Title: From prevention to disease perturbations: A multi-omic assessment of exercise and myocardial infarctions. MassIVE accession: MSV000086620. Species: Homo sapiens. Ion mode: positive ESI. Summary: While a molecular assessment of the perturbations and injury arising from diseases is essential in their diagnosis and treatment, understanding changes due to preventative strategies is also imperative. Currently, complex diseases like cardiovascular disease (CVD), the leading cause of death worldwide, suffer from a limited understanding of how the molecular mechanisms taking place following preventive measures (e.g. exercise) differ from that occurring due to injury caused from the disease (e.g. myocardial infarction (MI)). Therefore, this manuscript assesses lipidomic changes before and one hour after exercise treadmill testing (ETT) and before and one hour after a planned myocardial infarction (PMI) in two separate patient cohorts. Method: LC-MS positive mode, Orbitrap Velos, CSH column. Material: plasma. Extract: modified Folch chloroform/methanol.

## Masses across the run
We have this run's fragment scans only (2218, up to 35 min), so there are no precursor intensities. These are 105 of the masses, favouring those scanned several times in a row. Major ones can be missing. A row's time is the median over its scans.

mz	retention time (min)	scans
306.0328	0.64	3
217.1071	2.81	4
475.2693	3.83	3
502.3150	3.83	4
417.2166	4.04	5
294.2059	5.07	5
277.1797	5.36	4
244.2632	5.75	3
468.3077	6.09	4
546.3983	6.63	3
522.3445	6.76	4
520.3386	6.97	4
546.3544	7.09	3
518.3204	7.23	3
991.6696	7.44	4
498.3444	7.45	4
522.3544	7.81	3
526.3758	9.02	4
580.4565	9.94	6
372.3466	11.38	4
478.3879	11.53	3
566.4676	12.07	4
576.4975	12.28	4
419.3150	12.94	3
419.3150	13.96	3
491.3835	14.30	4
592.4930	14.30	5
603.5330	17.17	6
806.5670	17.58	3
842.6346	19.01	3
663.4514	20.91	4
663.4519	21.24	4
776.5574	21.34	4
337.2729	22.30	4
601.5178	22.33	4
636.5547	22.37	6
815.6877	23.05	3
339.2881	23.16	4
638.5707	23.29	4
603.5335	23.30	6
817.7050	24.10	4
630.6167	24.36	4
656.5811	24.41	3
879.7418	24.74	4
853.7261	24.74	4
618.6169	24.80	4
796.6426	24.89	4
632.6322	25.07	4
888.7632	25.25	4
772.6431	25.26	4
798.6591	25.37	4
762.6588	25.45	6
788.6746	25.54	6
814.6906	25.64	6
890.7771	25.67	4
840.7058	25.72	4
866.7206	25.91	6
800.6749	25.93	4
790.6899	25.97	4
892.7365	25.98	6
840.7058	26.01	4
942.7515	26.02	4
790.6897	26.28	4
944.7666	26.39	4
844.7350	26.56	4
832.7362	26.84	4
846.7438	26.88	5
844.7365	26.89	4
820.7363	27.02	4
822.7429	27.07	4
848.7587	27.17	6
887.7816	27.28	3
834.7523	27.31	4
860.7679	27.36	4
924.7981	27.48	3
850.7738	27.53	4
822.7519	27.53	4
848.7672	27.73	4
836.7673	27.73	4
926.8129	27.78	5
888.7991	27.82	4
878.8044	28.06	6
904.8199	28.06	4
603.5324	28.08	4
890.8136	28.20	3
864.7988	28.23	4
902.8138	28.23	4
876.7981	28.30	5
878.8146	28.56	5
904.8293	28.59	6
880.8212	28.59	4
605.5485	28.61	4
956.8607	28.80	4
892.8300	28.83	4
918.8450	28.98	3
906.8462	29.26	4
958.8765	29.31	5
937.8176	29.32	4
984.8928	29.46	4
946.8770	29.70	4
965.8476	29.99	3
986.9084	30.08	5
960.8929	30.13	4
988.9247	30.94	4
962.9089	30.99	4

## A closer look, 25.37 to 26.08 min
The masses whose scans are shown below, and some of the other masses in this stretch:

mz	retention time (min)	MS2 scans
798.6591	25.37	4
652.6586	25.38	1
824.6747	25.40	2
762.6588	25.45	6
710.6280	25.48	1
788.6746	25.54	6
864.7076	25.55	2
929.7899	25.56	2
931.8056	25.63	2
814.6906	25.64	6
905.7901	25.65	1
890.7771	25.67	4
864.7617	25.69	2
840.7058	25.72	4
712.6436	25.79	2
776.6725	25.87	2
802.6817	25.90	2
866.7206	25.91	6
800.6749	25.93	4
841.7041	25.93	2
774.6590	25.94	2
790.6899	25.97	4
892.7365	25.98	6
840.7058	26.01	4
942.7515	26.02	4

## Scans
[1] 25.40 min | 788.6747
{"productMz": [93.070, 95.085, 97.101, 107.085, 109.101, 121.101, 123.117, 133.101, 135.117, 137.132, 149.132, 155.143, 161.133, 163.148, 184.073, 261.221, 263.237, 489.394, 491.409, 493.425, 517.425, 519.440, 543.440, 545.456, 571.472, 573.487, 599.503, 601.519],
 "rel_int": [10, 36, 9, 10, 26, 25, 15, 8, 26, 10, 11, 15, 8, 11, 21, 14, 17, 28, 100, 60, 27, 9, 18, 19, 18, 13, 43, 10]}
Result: [M+NH4]+ of TG 46:4, C49H86O6 (rule-based lipid annotation).
Annotated peaks: 601.519: C39H69O4+ | 599.503: C39H67O4+ | 573.487: C37H65O4+ | 571.472: C37H63O4+ | 545.456: C35H61O4+ | 543.440: C35H59O4+ | 519.440: C33H59O4+ | 517.425: C33H57O4+ | 493.425: C31H57O4+ | 491.409: C31H55O4+ | 489.394: C31H53O4+ | 263.237: C18H31O+ | 261.221: C18H29O+ | 163.148: C12H19+ | 161.133: C12H17+ | 155.143: C10H19O+ | 149.132: C11H17+ | 137.132: C10H17+ | 135.117: C10H15+ | 133.101: C10H13+ | 123.117: C9H15+ | 121.101: C9H13+ | 109.101: C8H13+ | 107.085: C8H11+ | 97.101: C7H13+ | 95.085: C7H11+ | 93.070: C7H9+

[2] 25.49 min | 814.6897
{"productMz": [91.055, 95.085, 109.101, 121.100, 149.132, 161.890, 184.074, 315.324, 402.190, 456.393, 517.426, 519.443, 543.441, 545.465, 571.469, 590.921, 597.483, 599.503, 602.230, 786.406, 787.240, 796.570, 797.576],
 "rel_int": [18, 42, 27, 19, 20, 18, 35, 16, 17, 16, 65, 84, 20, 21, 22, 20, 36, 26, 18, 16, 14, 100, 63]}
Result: Level 4: C51H92NO6+.
Annotated peaks: 599.503: C39H67O4+ | 543.441: C35H59O4+ | 517.426: C33H57O4+ | 149.132: C11H17+ | 121.100: C9H13+ | 109.101: C8H13+ | 95.085: C7H11+ | 91.055: C7H7+

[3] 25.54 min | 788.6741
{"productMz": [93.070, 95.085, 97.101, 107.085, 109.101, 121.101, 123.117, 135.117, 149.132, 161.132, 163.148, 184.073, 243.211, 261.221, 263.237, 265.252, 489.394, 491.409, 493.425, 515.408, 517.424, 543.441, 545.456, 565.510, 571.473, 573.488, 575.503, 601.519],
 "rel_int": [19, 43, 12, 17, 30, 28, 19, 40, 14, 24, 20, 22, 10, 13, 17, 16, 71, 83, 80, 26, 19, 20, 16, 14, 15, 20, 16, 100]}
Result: triacylglycerol; TG 46:4; C49H86O6; [M+NH4]+. Sum composition; the individual chains are not resolved.
Annotated peaks: 601.519: C39H69O4+ | 575.503: C37H67O4+ | 573.488: C37H65O4+ | 571.473: C37H63O4+ | 545.456: C35H61O4+ | 543.441: C35H59O4+ | 517.424: C33H57O4+ | 515.408: C33H55O4+ | 493.425: C31H57O4+ | 491.409: C31H55O4+ | 489.394: C31H53O4+ | 265.252: C18H33O+ | 263.237: C18H31O+ | 261.221: C18H29O+ | 243.211: C18H27+ | 163.148: C12H19+ | 161.132: C12H17+ | 149.132: C11H17+ | 135.117: C10H15+ | 123.117: C9H15+ | 121.101: C9H13+ | 109.101: C8H13+ | 107.085: C8H11+ | 97.101: C7H13+ | 95.085: C7H11+ | 93.070: C7H9+

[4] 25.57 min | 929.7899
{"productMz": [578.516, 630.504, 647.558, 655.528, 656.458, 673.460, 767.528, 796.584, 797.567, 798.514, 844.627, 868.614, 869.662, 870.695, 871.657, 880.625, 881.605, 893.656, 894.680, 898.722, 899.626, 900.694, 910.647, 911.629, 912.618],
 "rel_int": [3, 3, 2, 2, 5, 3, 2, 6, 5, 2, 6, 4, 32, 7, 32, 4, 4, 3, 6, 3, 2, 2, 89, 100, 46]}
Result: Best ion formula, uncertain: C57H105N2O7+. Another ion of the same compound would help confirm this.

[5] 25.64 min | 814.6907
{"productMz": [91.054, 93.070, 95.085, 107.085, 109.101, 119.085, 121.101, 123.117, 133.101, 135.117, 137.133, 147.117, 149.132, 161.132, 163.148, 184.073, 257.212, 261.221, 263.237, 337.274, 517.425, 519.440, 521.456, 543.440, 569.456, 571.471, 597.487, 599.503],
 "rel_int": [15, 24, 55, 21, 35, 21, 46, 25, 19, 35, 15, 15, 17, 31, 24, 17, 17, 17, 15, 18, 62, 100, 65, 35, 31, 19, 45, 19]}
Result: Level 3: TG 48:5 | C51H88O6 | [M+NH4]+.
Annotated peaks: 599.503: C39H67O4+ | 597.487: C39H65O4+ | 571.471: C37H63O4+ | 569.456: C37H61O4+ | 543.440: C35H59O4+ | 521.456: C33H61O4+ | 519.440: C33H59O4+ | 517.425: C33H57O4+ | 337.274: C21H37O3+ | 263.237: C18H31O+ | 261.221: C18H29O+ | 257.212: C15H29O3+ | 163.148: C12H19+ | 161.132: C12H17+ | 149.132: C11H17+ | 147.117: C11H15+ | 137.133: C10H17+ | 135.117: C10H15+ | 133.101: C10H13+ | 123.117: C9H15+ | 121.101: C9H13+ | 119.085: C9H11+ | 109.101: C8H13+ | 107.085: C8H11+ | 95.085: C7H11+ | 93.070: C7H9+ | 91.054: C7H7+

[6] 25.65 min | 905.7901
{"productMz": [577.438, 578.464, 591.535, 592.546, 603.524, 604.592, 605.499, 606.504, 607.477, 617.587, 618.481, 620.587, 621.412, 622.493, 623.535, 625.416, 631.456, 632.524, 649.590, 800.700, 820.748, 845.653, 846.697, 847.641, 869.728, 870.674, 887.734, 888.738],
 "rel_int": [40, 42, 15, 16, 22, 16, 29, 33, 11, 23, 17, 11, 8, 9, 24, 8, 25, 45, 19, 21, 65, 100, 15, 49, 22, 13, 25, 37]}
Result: Best ion formula, uncertain: C55H105N2O7+. Another ion of the same compound would help confirm this.

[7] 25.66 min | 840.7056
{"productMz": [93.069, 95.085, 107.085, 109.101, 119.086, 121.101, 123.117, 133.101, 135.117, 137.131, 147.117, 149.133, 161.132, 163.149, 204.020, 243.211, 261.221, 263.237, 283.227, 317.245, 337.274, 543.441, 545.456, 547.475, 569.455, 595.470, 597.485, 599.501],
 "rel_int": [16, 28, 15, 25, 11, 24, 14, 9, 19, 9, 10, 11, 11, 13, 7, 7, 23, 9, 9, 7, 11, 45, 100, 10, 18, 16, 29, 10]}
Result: Level 3: TG 50:6 | C53H90O6 | [M+NH4]+.
Annotated peaks: 599.501: C39H67O4+ | 597.485: C39H65O4+ | 595.470: C39H63O4+ | 569.455: C37H61O4+ | 547.475: C38H61NO+• | 545.456: C35H61O4+ | 543.441: C35H59O4+ | 337.274: C21H37O3+ | 283.227: C17H31O3+ | 263.237: C18H31O+ | 261.221: C18H29O+ | 243.211: C18H27+ | 163.149: C12H19+ | 161.132: C12H17+ | 149.133: C11H17+ | 147.117: C11H15+ | 135.117: C10H15+ | 133.101: C10H13+ | 123.117: C9H15+ | 121.101: C9H13+ | 119.086: C9H11+ | 109.101: C8H13+ | 107.085: C8H11+ | 95.085: C7H11+ | 93.069: C7H9+

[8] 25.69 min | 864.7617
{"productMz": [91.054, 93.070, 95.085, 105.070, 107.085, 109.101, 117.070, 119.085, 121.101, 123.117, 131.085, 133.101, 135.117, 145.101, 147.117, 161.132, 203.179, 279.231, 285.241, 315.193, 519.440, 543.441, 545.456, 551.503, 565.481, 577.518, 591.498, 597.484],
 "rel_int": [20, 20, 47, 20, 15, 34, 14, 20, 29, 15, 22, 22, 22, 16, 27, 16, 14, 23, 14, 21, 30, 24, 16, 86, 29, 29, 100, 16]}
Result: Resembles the [M+NH4]+ spectrum of TG 50:3 (m/z 846.7545); the precursor differs by +H2O. Ion formula C53H102NO7+. Treat the relationship as a lead only.
Annotated peaks: 591.498: C37H67O5+ | 577.518: C37H69O4+ | 565.481: C35H65O5+ | 551.503: C35H67O4+ | 285.241: C17H33O3+ | 279.231: C18H31O2+ | 161.132: C12H17+ | 147.117: C11H15+ | 145.101: C11H13+ | 135.117: C10H15+ | 133.101: C10H13+ | 131.085: C10H11+ | 123.117: C9H15+ | 121.101: C9H13+ | 119.085: C9H11+ | 109.101: C8H13+ | 107.085: C8H11+ | 105.070: C8H9+ | 95.085: C7H11+ | 93.070: C7H9+ | 91.054: C7H7+

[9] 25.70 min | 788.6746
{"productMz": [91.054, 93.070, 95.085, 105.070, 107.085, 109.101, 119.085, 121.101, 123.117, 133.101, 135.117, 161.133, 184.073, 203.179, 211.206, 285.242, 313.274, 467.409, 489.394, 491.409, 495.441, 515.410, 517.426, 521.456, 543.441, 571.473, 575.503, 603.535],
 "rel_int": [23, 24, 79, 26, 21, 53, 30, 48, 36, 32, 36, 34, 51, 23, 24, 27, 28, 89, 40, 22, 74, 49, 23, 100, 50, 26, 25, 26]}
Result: Lipid: TG 46:4 (C49H86O6, [M+NH4]+).
Annotated peaks: 603.535: C39H71O4+ | 575.503: C37H67O4+ | 571.473: C37H63O4+ | 543.441: C35H59O4+ | 521.456: C33H61O4+ | 517.426: C33H57O4+ | 515.410: C33H55O4+ | 495.441: C31H59O4+ | 491.409: C31H55O4+ | 489.394: C31H53O4+ | 467.409: C29H55O4+ | 313.274: C19H37O3+ | 285.242: C17H33O3+ | 211.206: C14H27O+ | 203.179: C15H23+ | 161.133: C12H17+ | 135.117: C10H15+ | 133.101: C10H13+ | 123.117: C9H15+ | 121.101: C9H13+ | 119.085: C9H11+ | 109.101: C8H13+ | 107.085: C8H11+ | 105.070: C8H9+ | 95.085: C7H11+ | 93.070: C7H9+ | 91.054: C7H7+

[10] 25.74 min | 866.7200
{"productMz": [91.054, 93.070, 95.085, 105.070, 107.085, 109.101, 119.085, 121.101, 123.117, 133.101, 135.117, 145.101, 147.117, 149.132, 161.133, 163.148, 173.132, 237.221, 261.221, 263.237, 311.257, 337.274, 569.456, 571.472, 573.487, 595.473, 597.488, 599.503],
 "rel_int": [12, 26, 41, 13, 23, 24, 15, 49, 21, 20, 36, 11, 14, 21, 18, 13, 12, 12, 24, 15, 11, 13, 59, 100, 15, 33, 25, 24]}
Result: triacylglycerol; TG 52:7; C55H92O6; [M+NH4]+.
Annotated peaks: 599.503: C39H67O4+ | 597.488: C39H65O4+ | 595.473: C39H63O4+ | 573.487: C37H65O4+ | 571.472: C37H63O4+ | 569.456: C37H61O4+ | 337.274: C21H37O3+ | 311.257: C19H35O3+ | 263.237: C18H31O+ | 261.221: C18H29O+ | 237.221: C16H29O+ | 173.132: C13H17+ | 163.148: C12H19+ | 161.133: C12H17+ | 149.132: C11H17+ | 147.117: C11H15+ | 145.101: C11H13+ | 135.117: C10H15+ | 133.101: C10H13+ | 123.117: C9H15+ | 121.101: C9H13+ | 119.085: C9H11+ | 109.101: C8H13+ | 107.085: C8H11+ | 105.070: C8H9+ | 95.085: C7H11+ | 93.070: C7H9+ | 91.054: C7H7+

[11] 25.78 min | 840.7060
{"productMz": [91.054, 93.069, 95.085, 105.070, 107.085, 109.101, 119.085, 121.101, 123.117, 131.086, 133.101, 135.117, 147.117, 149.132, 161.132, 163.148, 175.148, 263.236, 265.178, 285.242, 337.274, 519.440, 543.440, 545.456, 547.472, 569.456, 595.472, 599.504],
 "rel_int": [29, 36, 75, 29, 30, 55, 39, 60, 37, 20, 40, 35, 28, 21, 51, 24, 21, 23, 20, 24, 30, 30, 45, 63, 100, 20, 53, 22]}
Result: triacylglycerol; TG 50:6; C53H90O6; [M+NH4]+.
Annotated peaks: 599.504: C39H67O4+ | 595.472: C39H63O4+ | 569.456: C37H61O4+ | 547.472: C35H63O4+ | 545.456: C35H61O4+ | 543.440: C35H59O4+ | 519.440: C33H59O4+ | 337.274: C21H37O3+ | 285.242: C17H33O3+ | 263.236: C18H31O+ | 175.148: C13H19+ | 163.148: C12H19+ | 161.132: C12H17+ | 149.132: C11H17+ | 147.117: C11H15+ | 135.117: C10H15+ | 133.101: C10H13+ | 131.086: C10H11+ | 123.117: C9H15+ | 121.101: C9H13+ | 119.085: C9H11+ | 109.101: C8H13+ | 107.085: C8H11+ | 105.070: C8H9+ | 95.085: C7H11+ | 93.069: C7H9+ | 91.054: C7H7+

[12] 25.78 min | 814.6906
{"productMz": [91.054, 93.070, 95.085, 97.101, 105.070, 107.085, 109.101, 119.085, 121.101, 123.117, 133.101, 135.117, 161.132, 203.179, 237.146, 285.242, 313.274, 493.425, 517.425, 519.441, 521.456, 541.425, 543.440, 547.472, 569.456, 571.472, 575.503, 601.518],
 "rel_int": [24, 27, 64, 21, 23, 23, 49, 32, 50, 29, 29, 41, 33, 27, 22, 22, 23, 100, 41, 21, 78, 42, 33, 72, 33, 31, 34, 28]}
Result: Lipid: TG 48:5 (C51H88O6, [M+NH4]+).
Annotated peaks: 601.518: C39H69O4+ | 575.503: C37H67O4+ | 571.472: C37H63O4+ | 569.456: C37H61O4+ | 547.472: C35H63O4+ | 543.440: C35H59O4+ | 541.425: C35H57O4+ | 521.456: C33H61O4+ | 519.441: C33H59O4+ | 517.425: C33H57O4+ | 493.425: C31H57O4+ | 313.274: C19H37O3+ | 285.242: C17H33O3+ | 203.179: C15H23+ | 161.132: C12H17+ | 135.117: C10H15+ | 133.101: C10H13+ | 123.117: C9H15+ | 121.101: C9H13+ | 119.085: C9H11+ | 109.101: C8H13+ | 107.085: C8H11+ | 105.070: C8H9+ | 97.101: C7H13+ | 95.085: C7H11+ | 93.070: C7H9+ | 91.054: C7H7+

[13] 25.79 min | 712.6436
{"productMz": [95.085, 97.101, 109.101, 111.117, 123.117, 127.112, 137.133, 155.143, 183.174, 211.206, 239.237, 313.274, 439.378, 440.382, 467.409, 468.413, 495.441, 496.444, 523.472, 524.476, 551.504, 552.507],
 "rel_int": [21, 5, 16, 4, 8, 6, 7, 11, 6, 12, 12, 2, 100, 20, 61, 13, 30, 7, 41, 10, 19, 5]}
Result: triacylglycerol; TG 40:0; C43H82O6; [M+NH4]+. Sum composition; the individual chains are not resolved.
Annotated peaks: 551.504: C35H67O4+ | 523.472: C33H63O4+ | 495.441: C31H59O4+ | 467.409: C29H55O4+ | 439.378: C27H51O4+ | 239.237: C16H31O+ | 211.206: C14H27O+ | 183.174: C12H23O+ | 155.143: C10H19O+ | 137.133: C10H17+ | 127.112: C8H15O+ | 123.117: C9H15+ | 109.101: C8H13+ | 97.101: C7H13+ | 95.085: C7H11+

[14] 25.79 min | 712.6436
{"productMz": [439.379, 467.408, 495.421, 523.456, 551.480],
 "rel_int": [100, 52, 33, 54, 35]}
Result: Best ion formula, uncertain: C43H86NO6+.
Annotated peaks: 467.408: C29H55O4+ | 439.379: C27H51O4+

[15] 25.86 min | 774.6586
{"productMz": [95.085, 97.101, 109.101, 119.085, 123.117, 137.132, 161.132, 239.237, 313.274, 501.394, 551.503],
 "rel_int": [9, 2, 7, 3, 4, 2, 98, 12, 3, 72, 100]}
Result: C48H88NO6+; most likely C48H84O6 as [M+NH4]+. No structure assigned. Confidence 1.00. Class: Glycerolipids.
Annotated peaks: 551.503: C35H67O4+ | 501.394: C32H53O4+ | 239.237: C16H31O+ | 161.132: C12H17+ | 123.117: C9H15+ | 109.101: C8H13+ | 95.085: C7H11+

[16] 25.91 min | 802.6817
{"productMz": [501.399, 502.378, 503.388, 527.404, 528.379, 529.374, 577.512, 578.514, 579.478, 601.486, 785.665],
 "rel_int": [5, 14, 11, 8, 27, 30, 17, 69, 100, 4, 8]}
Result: Best ion formula, uncertain: C50H90NO6+. What was isolated is the M+2 isotope of that ion.

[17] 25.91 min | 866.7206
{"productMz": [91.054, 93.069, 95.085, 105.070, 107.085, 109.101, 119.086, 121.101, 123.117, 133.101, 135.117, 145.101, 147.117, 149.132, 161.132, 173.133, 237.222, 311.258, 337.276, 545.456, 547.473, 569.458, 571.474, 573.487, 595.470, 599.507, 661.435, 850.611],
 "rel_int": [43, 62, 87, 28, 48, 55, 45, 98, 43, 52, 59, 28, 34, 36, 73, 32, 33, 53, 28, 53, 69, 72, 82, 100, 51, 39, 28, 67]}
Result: Ion formula C55H96NO6+; adduct and structure open. Confidence 1.00. Class: Glycerolipids.
Annotated peaks: 595.470: C39H63O4+ | 573.487: C37H65O4+ | 571.474: C37H63O4+ | 569.458: C37H61O4+ | 547.473: C35H63O4+ | 545.456: C35H61O4+ | 337.276: C24H35N+• | 311.258: C19H35O3+ | 173.133: C13H17+ | 161.132: C12H17+ | 149.132: C11H17+ | 147.117: C11H15+ | 145.101: C11H13+ | 135.117: C10H15+ | 133.101: C10H13+ | 123.117: C9H15+ | 121.101: C9H13+ | 119.086: C9H11+ | 109.101: C8H13+ | 107.085: C8H11+ | 105.070: C8H9+ | 95.085: C7H11+ | 93.069: C7H9+ | 91.054: C7H7+

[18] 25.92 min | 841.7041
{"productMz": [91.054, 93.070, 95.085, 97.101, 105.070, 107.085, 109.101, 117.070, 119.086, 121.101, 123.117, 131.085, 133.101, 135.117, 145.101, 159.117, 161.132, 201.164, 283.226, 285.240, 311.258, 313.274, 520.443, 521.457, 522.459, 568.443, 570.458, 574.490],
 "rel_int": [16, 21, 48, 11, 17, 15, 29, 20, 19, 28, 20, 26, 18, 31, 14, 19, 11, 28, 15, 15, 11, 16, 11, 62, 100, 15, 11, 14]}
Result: Best ion formula, uncertain: C52H93N2O6+. Another ion of the same compound would help confirm this. Confidence 0.51.
Annotated peaks: 568.443: C32H60N2O6+• | 521.457: C33H61O4+ | 313.274: C19H37O3+ | 311.258: C19H35O3+ | 283.226: C17H31O3+ | 201.164: C15H21+ | 161.132: C12H17+ | 159.117: C12H15+ | 145.101: C11H13+ | 135.117: C10H15+ | 133.101: C10H13+ | 131.085: C10H11+ | 123.117: C9H15+ | 121.101: C9H13+ | 119.086: C9H11+ | 117.070: C9H9+ | 109.101: C8H13+ | 107.085: C8H11+ | 105.070: C8H9+ | 97.101: C7H13+ | 95.085: C7H11+ | 93.070: C7H9+ | 91.054: C7H7+

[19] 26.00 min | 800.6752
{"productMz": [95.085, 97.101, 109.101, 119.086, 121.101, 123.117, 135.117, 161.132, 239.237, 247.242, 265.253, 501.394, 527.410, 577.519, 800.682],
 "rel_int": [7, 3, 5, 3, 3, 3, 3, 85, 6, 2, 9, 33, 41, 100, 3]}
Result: Best ion formula, uncertain: C50H90NO6+.
Annotated peaks: 800.682: precursor | 577.519: C37H69O4+ | 527.410: C34H55O4+ | 501.394: C32H53O4+ | 265.253: C18H33O+ | 239.237: C16H31O+ | 161.132: C12H17+ | 109.101: C8H13+ | 95.085: C7H11+

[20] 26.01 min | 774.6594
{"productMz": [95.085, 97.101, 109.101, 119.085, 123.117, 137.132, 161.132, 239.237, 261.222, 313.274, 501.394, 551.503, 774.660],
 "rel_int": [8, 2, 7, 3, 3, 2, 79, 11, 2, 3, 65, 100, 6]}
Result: C48H88NO6+; most likely C48H84O6 as [M+NH4]+. No structure assigned. Confidence 1.00. Class: Glycerolipids.
Annotated peaks: 774.660: precursor | 551.503: C35H67O4+ | 501.394: C32H53O4+ | 239.237: C16H31O+ | 161.132: C12H17+ | 109.101: C8H13+ | 95.085: C7H11+

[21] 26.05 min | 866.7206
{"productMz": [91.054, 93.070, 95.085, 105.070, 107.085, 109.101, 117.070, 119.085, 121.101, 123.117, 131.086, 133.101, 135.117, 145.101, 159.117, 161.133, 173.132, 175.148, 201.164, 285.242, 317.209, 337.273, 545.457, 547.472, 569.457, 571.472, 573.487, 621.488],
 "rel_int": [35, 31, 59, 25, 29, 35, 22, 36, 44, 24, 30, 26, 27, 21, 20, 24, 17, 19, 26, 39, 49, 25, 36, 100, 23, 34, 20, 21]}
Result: triacylglycerol; TG 52:7; C55H92O6; [M+NH4]+.
Annotated peaks: 621.488: C41H65O4+ | 573.487: C37H65O4+ | 571.472: C37H63O4+ | 569.457: C37H61O4+ | 547.472: C35H63O4+ | 545.457: C35H61O4+ | 337.273: C21H37O3+ | 285.242: C17H33O3+ | 201.164: C15H21+ | 175.148: C13H19+ | 173.132: C13H17+ | 161.133: C12H17+ | 159.117: C12H15+ | 145.101: C11H13+ | 135.117: C10H15+ | 133.101: C10H13+ | 131.086: C10H11+ | 123.117: C9H15+ | 121.101: C9H13+ | 119.085: C9H11+ | 117.070: C9H9+ | 109.101: C8H13+ | 107.085: C8H11+ | 105.070: C8H9+ | 95.085: C7H11+ | 93.070: C7H9+ | 91.054: C7H7+

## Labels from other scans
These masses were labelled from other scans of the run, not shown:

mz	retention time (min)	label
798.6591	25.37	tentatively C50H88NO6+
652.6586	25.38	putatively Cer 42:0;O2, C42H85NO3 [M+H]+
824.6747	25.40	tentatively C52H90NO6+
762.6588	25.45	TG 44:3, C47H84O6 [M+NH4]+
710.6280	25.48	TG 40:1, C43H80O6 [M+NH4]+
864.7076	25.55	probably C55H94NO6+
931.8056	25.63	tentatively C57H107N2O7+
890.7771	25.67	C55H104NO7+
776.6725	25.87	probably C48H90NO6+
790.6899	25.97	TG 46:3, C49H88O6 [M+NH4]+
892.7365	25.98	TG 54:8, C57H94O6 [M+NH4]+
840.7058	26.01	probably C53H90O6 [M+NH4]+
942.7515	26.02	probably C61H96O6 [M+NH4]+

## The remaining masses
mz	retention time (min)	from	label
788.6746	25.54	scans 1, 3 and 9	TG 46:4, C49H86O6 [M+NH4]+
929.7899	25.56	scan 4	tentatively C57H105N2O7+
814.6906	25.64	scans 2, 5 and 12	TG 48:5, C51H88O6 [M+NH4]+
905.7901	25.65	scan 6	tentatively C55H105N2O7+
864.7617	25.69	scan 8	C53H102NO7+
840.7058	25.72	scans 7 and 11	TG 50:6, C53H90O6 [M+NH4]+
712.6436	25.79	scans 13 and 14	TG 40:0, C43H82O6 [M+NH4]+
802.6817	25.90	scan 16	perhaps an isotope peak of C50H90NO6+
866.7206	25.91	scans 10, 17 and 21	TG 52:7, C55H92O6 [M+NH4]+
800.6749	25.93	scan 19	tentatively C50H90NO6+
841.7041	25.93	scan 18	tentatively C52H93N2O6+
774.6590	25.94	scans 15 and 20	probably C48H84O6 [M+NH4]+